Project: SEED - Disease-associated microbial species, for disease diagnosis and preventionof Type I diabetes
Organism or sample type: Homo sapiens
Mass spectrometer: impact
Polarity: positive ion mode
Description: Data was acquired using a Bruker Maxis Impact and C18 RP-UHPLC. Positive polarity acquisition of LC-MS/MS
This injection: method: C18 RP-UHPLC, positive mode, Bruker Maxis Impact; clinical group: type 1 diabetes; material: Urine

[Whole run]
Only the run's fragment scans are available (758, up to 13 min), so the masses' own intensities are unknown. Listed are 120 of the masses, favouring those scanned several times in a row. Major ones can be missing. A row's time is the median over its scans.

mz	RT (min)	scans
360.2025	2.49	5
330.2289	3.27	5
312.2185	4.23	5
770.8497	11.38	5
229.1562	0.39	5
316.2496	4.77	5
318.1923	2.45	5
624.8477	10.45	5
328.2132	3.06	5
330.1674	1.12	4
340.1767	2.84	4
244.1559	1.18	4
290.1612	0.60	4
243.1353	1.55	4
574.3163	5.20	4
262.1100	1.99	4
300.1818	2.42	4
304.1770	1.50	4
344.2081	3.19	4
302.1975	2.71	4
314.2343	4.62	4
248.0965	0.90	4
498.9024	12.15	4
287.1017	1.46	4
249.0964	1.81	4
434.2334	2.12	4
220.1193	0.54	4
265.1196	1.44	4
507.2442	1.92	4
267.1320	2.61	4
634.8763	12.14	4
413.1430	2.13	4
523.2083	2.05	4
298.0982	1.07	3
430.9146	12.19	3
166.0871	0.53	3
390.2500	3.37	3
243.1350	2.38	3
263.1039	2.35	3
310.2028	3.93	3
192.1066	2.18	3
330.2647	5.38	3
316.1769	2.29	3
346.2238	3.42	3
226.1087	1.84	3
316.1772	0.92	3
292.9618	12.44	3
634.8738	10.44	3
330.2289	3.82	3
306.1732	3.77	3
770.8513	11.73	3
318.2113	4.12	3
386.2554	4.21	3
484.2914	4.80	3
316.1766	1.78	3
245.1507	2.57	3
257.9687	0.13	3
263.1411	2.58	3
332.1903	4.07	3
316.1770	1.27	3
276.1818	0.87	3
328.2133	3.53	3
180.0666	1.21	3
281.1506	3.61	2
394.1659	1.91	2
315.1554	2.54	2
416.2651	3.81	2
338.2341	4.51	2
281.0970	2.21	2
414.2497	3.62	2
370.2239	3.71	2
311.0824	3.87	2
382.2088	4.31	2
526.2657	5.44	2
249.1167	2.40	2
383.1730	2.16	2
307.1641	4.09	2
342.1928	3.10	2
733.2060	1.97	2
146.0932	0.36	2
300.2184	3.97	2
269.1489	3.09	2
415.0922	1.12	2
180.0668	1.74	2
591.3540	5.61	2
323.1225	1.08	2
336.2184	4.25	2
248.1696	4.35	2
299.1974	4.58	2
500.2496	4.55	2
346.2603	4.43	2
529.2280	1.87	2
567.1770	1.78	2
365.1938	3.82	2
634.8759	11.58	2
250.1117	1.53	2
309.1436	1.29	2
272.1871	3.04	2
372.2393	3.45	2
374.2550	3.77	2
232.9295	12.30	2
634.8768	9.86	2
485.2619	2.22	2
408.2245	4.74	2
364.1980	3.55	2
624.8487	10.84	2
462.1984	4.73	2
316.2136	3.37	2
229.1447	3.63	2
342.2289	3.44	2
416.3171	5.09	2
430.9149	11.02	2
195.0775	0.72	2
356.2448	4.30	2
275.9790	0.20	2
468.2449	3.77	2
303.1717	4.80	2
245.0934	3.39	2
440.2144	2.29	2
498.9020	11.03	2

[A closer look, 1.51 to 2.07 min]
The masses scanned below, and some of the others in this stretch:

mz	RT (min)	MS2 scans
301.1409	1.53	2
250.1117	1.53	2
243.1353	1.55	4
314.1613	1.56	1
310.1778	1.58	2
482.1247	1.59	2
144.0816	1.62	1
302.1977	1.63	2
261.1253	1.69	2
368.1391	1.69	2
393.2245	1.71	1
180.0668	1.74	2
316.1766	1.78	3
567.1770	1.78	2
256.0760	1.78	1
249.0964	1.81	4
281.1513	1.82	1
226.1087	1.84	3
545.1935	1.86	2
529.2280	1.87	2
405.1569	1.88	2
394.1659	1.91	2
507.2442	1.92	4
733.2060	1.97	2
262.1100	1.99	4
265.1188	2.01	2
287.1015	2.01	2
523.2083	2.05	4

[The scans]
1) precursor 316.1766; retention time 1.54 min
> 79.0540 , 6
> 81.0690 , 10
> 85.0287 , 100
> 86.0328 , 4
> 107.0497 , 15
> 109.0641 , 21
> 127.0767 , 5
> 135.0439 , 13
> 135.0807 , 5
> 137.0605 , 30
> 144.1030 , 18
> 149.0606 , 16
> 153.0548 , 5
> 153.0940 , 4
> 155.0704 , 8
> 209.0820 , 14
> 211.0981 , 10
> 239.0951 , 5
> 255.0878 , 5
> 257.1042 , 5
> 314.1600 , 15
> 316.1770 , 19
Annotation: CAR 8:2;O2, C15H25NO6, [M+H]+; acylcarnitine by its class-specific fragments.
Assigned peaks:
m/z 79.0540 C6H7+
m/z 85.0287 C4H5O2+
m/z 107.0497 C7H7O+
m/z 127.0767 C7H11O2+
m/z 135.0439 C8H7O2+
m/z 135.0807 C9H11O+
m/z 137.0605 C8H9O2+
m/z 144.1030 C7H14NO2+
m/z 149.0606 C9H9O2+
m/z 153.0548 C8H9O3+
m/z 155.0704 C8H11O3+
m/z 211.0981 C11H15O4+
m/z 257.1042 C12H17O6+ (C3H9N lost)
m/z 316.1770 precursor

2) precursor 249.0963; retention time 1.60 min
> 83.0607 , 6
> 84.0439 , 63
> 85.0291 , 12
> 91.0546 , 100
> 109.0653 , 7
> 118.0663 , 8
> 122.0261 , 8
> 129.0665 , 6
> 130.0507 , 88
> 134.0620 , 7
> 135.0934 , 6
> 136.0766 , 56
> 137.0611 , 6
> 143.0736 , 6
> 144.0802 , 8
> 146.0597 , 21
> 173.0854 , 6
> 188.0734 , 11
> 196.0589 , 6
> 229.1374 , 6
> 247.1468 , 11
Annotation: Tentative composition C13H14NO4+. What was isolated is the M+1 isotope of that ion. Confidence 0.76.

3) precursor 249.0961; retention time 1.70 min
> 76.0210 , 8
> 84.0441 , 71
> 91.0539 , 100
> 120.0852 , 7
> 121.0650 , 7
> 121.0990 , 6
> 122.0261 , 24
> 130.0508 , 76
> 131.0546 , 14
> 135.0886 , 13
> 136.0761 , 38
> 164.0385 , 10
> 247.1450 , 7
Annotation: Small ions: 130.0508 C5H8NO3+, 84.0441 C4H6NO+. Formula: undetermined. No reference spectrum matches.

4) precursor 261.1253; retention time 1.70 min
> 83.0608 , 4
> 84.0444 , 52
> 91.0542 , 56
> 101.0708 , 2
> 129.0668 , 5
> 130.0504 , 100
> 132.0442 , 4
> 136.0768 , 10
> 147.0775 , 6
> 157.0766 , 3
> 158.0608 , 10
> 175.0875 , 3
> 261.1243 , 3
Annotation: Tentative formulas, best first: C14H17N2O3+, score 0.90. Assuming C14H17N2O3+: assigned product ions: 158.0608 C10H8NO+, 147.0775 C5H11N2O3+, 136.0768 C8H10NO+, 130.0504 C5H8NO3+, 129.0668 C5H9N2O2+, 91.0542 C7H7+, 84.0444 C4H6NO+. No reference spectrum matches.

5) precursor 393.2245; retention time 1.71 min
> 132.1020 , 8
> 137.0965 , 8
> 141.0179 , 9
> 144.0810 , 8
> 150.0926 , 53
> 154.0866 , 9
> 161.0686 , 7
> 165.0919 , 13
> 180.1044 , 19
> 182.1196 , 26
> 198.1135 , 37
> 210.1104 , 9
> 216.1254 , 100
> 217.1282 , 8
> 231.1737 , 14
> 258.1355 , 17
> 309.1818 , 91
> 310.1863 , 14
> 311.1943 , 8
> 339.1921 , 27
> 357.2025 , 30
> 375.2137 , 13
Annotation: Ion C17H33N2O8+, likely [M+H]+ of C17H32N2O8; structure open. Confidence 0.94.
Assigned peaks:
m/z 132.1020 C6H14NO2+
m/z 137.0965 C9H13O+
m/z 141.0179 C6H5O4+
m/z 144.0810 C10H10N+
m/z 150.0926 C9H12NO+
m/z 154.0866 C8H12NO2+
m/z 165.0919 C10H13O2+
m/z 198.1135 C10H16NO3+
m/z 216.1254 C13H16N2O+•
m/z 258.1355 C12H20NO5+
m/z 309.1818 C16H25N2O4+
m/z 339.1921 C17H27N2O5+ (3 H2O lost)
m/z 357.2025 C17H29N2O6+ (2 H2O lost)
m/z 375.2137 C17H31N2O7+ (H2O lost)

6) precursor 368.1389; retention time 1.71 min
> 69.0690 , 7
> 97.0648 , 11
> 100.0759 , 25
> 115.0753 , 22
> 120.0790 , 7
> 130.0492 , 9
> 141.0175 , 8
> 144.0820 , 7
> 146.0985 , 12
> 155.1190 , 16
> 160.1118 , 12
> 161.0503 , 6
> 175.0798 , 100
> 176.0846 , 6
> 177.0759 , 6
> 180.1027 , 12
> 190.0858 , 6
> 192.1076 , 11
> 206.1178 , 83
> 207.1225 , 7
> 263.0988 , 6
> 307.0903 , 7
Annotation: Small ions: 160.1118 C11H14N+, 155.1190 C8H15N2O+, 144.0820 C10H10N+. Formula: undetermined. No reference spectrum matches.

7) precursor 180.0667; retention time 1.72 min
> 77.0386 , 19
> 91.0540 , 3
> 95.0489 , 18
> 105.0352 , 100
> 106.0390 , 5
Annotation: Composition C9H10NO3+; not identified further. A better scan would help confirm this. Much of the strong signal is not assigned to this ion.

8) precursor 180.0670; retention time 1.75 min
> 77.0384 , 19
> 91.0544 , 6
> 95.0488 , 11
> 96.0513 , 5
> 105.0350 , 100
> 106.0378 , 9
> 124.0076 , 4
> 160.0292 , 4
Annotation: Tentative composition C9H10NO3+. A better scan would help confirm this.

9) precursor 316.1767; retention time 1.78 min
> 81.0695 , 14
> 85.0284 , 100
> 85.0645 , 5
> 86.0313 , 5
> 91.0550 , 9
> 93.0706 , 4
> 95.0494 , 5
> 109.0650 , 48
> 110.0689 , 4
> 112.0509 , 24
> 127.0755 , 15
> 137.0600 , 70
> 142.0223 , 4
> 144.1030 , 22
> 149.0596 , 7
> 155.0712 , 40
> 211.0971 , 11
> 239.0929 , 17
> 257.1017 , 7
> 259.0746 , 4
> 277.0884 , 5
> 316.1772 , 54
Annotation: Level 3: CAR 8:2;O2 | C15H25NO6 | [M+H]+. The places of the oxygens and of any double bond are not determined.
Assigned peaks:
m/z 81.0695 C6H9+
m/z 85.0284 C4H5O2+
m/z 85.0645 C5H9O+
m/z 91.0550 C7H7+
m/z 93.0706 C7H9+
m/z 95.0494 C6H7O+
m/z 109.0650 C7H9O+
m/z 127.0755 C7H11O2+
m/z 137.0600 C8H9O2+
m/z 144.1030 C7H14NO2+
m/z 149.0596 C9H9O2+
m/z 155.0712 C8H11O3+
m/z 211.0971 C11H15O4+
m/z 239.0929 C12H15O5+
m/z 257.1017 C12H17O6+ (C3H9N lost)
m/z 316.1772 precursor

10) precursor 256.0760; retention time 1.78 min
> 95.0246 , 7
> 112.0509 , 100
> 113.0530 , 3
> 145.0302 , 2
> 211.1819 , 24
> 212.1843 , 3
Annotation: Small ions: 112.0509 C4H6N3O+, 95.0246 C4H3N2O+. Tentative formulas, best first: C10H14N3O3S+, score 0.37. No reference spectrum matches.

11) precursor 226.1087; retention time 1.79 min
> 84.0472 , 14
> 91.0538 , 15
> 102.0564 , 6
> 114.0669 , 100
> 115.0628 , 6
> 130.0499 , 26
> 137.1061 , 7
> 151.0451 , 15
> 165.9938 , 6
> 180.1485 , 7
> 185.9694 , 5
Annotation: Tentative composition C11H16NO4+. Another ion of the same compound would help confirm this.

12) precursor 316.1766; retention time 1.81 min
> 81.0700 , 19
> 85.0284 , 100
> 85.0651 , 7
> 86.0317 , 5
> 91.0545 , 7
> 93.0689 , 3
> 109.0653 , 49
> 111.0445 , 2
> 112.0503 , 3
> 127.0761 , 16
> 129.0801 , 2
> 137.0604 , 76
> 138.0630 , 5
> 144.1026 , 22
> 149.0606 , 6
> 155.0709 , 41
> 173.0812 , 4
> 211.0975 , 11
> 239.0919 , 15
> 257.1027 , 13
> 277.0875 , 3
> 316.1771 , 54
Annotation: acylcarnitine; CAR 8:2;O2; C15H25NO6; [M+H]+.
Assigned peaks:
m/z 81.0700 C6H9+
m/z 85.0284 C4H5O2+
m/z 85.0651 C5H9O+
m/z 91.0545 C7H7+
m/z 109.0653 C7H9O+
m/z 127.0761 C7H11O2+
m/z 137.0604 C8H9O2+
m/z 144.1026 C7H14NO2+
m/z 149.0606 C9H9O2+
m/z 155.0709 C8H11O3+
m/z 211.0975 C11H15O4+
m/z 239.0919 C12H15O5+
m/z 257.1027 C12H17O6+ (C3H9N lost)
m/z 316.1771 precursor

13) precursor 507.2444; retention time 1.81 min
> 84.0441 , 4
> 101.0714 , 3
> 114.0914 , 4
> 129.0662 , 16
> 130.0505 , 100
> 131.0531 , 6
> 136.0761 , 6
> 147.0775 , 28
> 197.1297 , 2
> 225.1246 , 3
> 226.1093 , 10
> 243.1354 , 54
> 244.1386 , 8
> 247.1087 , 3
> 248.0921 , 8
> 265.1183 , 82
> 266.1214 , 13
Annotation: Small ions: 136.0761 C8H10NO+, 130.0505 C5H8NO3+, 129.0662 C5H9N2O2+. Formula: undetermined. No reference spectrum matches.

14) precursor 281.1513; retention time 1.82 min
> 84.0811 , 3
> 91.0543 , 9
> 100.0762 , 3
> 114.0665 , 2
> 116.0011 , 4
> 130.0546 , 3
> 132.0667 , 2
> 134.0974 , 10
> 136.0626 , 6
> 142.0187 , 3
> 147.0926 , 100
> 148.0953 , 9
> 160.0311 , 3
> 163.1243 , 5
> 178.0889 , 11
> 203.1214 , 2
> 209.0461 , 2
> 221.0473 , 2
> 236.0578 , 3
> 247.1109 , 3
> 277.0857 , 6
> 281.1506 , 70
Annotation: Small ions: 147.0926 C9H11N2+, 134.0974 C9H12N+, 91.0543 C7H7+. Tentative formulas, best first: C14H21N2O4+, score 0.35. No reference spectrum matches.

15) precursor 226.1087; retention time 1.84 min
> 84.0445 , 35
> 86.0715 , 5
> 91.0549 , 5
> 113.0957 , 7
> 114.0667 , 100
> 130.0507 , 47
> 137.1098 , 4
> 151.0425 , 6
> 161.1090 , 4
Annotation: Tentative composition C11H16NO4+. The call may need more than this one scan.

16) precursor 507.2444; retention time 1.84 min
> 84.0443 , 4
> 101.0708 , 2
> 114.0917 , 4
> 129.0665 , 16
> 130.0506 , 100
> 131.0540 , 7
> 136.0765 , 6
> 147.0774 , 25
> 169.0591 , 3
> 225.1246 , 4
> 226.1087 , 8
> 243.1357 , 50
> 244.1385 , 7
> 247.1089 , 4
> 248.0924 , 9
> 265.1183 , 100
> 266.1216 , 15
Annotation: Tentative composition C22H36N4NaO8+. A better scan would help confirm this. Confidence 0.72.
Assigned peaks:
m/z 129.0665 C5H9N2O2+
m/z 130.0506 C5H8NO3+
m/z 136.0765 C8H10NO+
m/z 147.0774 C5H11N2O3+
m/z 226.1087 C11H16NO4+
m/z 248.0924 C13H14NO4+
m/z 265.1183 C13H17N2O4+

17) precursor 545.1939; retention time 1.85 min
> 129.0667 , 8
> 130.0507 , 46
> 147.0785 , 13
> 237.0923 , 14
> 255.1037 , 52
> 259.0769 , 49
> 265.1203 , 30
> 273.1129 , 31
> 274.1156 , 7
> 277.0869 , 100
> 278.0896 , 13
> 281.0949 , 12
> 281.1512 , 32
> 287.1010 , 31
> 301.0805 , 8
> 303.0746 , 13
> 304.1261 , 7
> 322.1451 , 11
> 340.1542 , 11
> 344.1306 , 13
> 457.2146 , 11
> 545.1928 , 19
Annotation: Small ions: 130.0507 C5H8NO3+. Tentative formulas, best first: C30H29N2O8+, score 0.12. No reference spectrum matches.

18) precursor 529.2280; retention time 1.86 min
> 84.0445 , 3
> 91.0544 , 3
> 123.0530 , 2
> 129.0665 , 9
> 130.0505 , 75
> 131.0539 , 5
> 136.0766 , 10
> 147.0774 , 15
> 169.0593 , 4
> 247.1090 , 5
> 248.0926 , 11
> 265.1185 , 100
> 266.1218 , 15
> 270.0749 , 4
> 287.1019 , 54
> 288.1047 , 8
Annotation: Tentative composition C26H33N4O8+. Confidence 0.80.
Assigned peaks:
m/z 129.0665 C5H9N2O2+
m/z 130.0505 C5H8NO3+
m/z 136.0766 C8H10NO+
m/z 147.0774 C5H11N2O3+
m/z 247.1090 C13H15N2O3+
m/z 248.0926 C13H14NO4+
m/z 265.1185 C13H17N2O4+
m/z 287.1019 C12H17NO7+•

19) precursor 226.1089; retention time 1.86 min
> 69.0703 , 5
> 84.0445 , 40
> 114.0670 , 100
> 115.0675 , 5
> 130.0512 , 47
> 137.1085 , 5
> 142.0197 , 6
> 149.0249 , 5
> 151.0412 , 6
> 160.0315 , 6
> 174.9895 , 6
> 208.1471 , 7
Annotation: Tentative composition C11H16NO4+. The call may need more than this one scan. Confidence 0.78.
Assigned peaks:
m/z 69.0703 C5H9+
m/z 84.0445 C4H6NO+
m/z 130.0512 C5H8NO3+ (C6H8O lost)
Candidates for C11H17NO5 [M+H-H2O]+, with the chance of each:
2-(hex-2-enoylamino)pentanedioic acid, CCCC=CC(=O)NC(CCC(=O)O)C(=O)O (in silico): 0.13
other: 0.87

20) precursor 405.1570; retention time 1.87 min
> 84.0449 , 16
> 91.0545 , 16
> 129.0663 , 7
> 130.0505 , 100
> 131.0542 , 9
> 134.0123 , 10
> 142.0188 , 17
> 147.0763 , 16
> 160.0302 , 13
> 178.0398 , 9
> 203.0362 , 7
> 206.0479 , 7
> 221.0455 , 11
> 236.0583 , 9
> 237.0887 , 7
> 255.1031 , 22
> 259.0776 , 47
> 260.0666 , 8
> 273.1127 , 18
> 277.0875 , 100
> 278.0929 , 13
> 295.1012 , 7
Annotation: Mass differences fit C5H8O4 to 273.1127. Small ions: 147.0763 C5H11N2O3+, 130.0505 C5H8NO3+, 129.0663 C5H9N2O2+, 91.0545 C7H7+, 84.0449 C4H6NO+. Tentative formulas, best first: C22H21N4O4+, score 0.21. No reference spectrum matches.

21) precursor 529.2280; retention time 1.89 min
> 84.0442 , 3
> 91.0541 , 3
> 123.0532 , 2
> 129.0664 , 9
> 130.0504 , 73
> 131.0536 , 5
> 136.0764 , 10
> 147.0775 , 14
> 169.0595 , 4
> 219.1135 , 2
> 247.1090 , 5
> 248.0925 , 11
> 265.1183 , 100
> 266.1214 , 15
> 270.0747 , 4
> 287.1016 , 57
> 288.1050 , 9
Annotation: Tentative composition C26H33N4O8+. Confidence 0.80.
Assigned peaks:
m/z 129.0664 C5H9N2O2+
m/z 130.0504 C5H8NO3+
m/z 136.0764 C8H10NO+
m/z 147.0775 C5H11N2O3+
m/z 247.1090 C13H15N2O3+
m/z 248.0925 C13H14NO4+
m/z 265.1183 C13H17N2O4+
m/z 287.1016 C12H17NO7+•

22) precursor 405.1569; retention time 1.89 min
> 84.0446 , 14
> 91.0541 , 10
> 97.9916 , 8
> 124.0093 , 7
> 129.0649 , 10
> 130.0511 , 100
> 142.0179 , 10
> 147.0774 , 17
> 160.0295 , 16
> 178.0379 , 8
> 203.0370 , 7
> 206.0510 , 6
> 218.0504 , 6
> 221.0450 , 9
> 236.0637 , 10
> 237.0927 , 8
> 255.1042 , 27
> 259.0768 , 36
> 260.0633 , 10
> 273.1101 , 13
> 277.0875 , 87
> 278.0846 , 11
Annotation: Small ions: 130.0511 C5H8NO3+, 91.0541 C7H7+, 84.0446 C4H6NO+. Formula: undetermined. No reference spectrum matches.

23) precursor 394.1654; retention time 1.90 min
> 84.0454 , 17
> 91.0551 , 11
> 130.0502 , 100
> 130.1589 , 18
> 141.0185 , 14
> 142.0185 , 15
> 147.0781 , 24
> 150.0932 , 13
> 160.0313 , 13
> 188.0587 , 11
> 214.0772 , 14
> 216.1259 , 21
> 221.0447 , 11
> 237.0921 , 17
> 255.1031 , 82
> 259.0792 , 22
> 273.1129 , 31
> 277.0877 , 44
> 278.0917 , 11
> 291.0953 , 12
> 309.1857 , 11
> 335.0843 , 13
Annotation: Small ions: 130.1589 C8H20N+, 130.0502 C5H8NO3+, 91.0551 C7H7+, 84.0454 C4H6NO+. Formula: undetermined. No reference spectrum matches.

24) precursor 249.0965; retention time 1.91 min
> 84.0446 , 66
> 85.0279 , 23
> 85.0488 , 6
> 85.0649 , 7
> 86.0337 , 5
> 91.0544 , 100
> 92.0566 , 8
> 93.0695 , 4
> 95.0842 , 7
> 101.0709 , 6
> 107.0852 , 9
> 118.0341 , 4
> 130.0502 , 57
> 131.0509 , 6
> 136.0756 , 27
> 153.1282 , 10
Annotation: Tentative composition C13H14NO4+. What was isolated is the M+1 isotope of that ion. Confidence 0.68.

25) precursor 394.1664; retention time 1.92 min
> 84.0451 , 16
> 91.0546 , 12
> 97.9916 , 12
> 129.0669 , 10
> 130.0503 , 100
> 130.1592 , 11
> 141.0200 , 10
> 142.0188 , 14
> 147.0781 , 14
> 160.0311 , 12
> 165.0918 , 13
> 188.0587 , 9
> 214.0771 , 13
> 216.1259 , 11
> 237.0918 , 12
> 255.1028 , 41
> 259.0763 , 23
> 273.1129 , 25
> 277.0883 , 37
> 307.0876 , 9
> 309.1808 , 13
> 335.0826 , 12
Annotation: Small ions: 130.1592 C8H20N+, 130.0503 C5H8NO3+, 91.0546 C7H7+, 84.0451 C4H6NO+. Tentative formulas, best first: C15H28N3O7S+, score 0.11. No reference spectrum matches.

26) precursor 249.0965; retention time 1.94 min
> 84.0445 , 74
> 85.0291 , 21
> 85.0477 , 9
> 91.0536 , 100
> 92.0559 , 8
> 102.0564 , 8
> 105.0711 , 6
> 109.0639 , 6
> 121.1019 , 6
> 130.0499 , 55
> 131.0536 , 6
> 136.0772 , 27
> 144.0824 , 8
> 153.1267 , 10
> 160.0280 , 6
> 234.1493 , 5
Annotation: Tentative composition C13H14NO4+. What was isolated is the M+1 isotope of that ion. Confidence 0.65.

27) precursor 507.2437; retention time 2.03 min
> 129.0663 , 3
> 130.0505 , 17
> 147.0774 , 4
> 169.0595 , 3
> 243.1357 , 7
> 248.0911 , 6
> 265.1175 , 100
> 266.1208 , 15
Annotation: Tentative composition C22H36N4NaO8+. Confidence 0.80.
Assigned peaks:
m/z 130.0505 C5H8NO3+
m/z 265.1175 C11H18N2NaO4+

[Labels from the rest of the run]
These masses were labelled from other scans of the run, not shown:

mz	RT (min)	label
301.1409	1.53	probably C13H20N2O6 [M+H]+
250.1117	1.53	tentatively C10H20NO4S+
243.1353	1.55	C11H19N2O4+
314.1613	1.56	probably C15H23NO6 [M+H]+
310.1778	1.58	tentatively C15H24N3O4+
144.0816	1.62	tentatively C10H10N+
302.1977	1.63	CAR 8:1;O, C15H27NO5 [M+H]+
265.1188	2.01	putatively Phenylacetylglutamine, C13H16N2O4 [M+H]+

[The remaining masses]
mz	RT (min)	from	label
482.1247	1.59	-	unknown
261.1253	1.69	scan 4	unknown
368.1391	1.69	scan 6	unknown
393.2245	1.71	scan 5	probably C17H32N2O8 [M+H]+
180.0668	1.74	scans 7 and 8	probably C9H10NO3+ (the spectrum may be mixed)
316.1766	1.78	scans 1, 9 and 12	CAR 8:2;O2, C15H25NO6 [M+H]+
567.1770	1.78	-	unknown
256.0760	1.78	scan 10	unknown
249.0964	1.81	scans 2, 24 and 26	perhaps an isotope peak of C13H14NO4+
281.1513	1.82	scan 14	unknown
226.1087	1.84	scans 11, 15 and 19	tentatively C11H16NO4+
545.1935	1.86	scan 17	unknown
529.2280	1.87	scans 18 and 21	tentatively C26H33N4O8+
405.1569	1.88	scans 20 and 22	unknown
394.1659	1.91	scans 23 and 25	unknown
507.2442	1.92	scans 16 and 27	tentatively C22H36N4NaO8+
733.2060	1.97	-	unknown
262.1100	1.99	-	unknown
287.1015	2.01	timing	probably [M+Na]+ of the molecule that gives 265.1188 (putatively Phenylacetylglutamine)
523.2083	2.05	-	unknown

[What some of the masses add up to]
- At 2.01 min, 2 masses probably come from one molecule, putatively Phenylacetylglutamine (C13H16N2O4): 265.1188 [M+H]+ and 287.1015 [M+Na]+.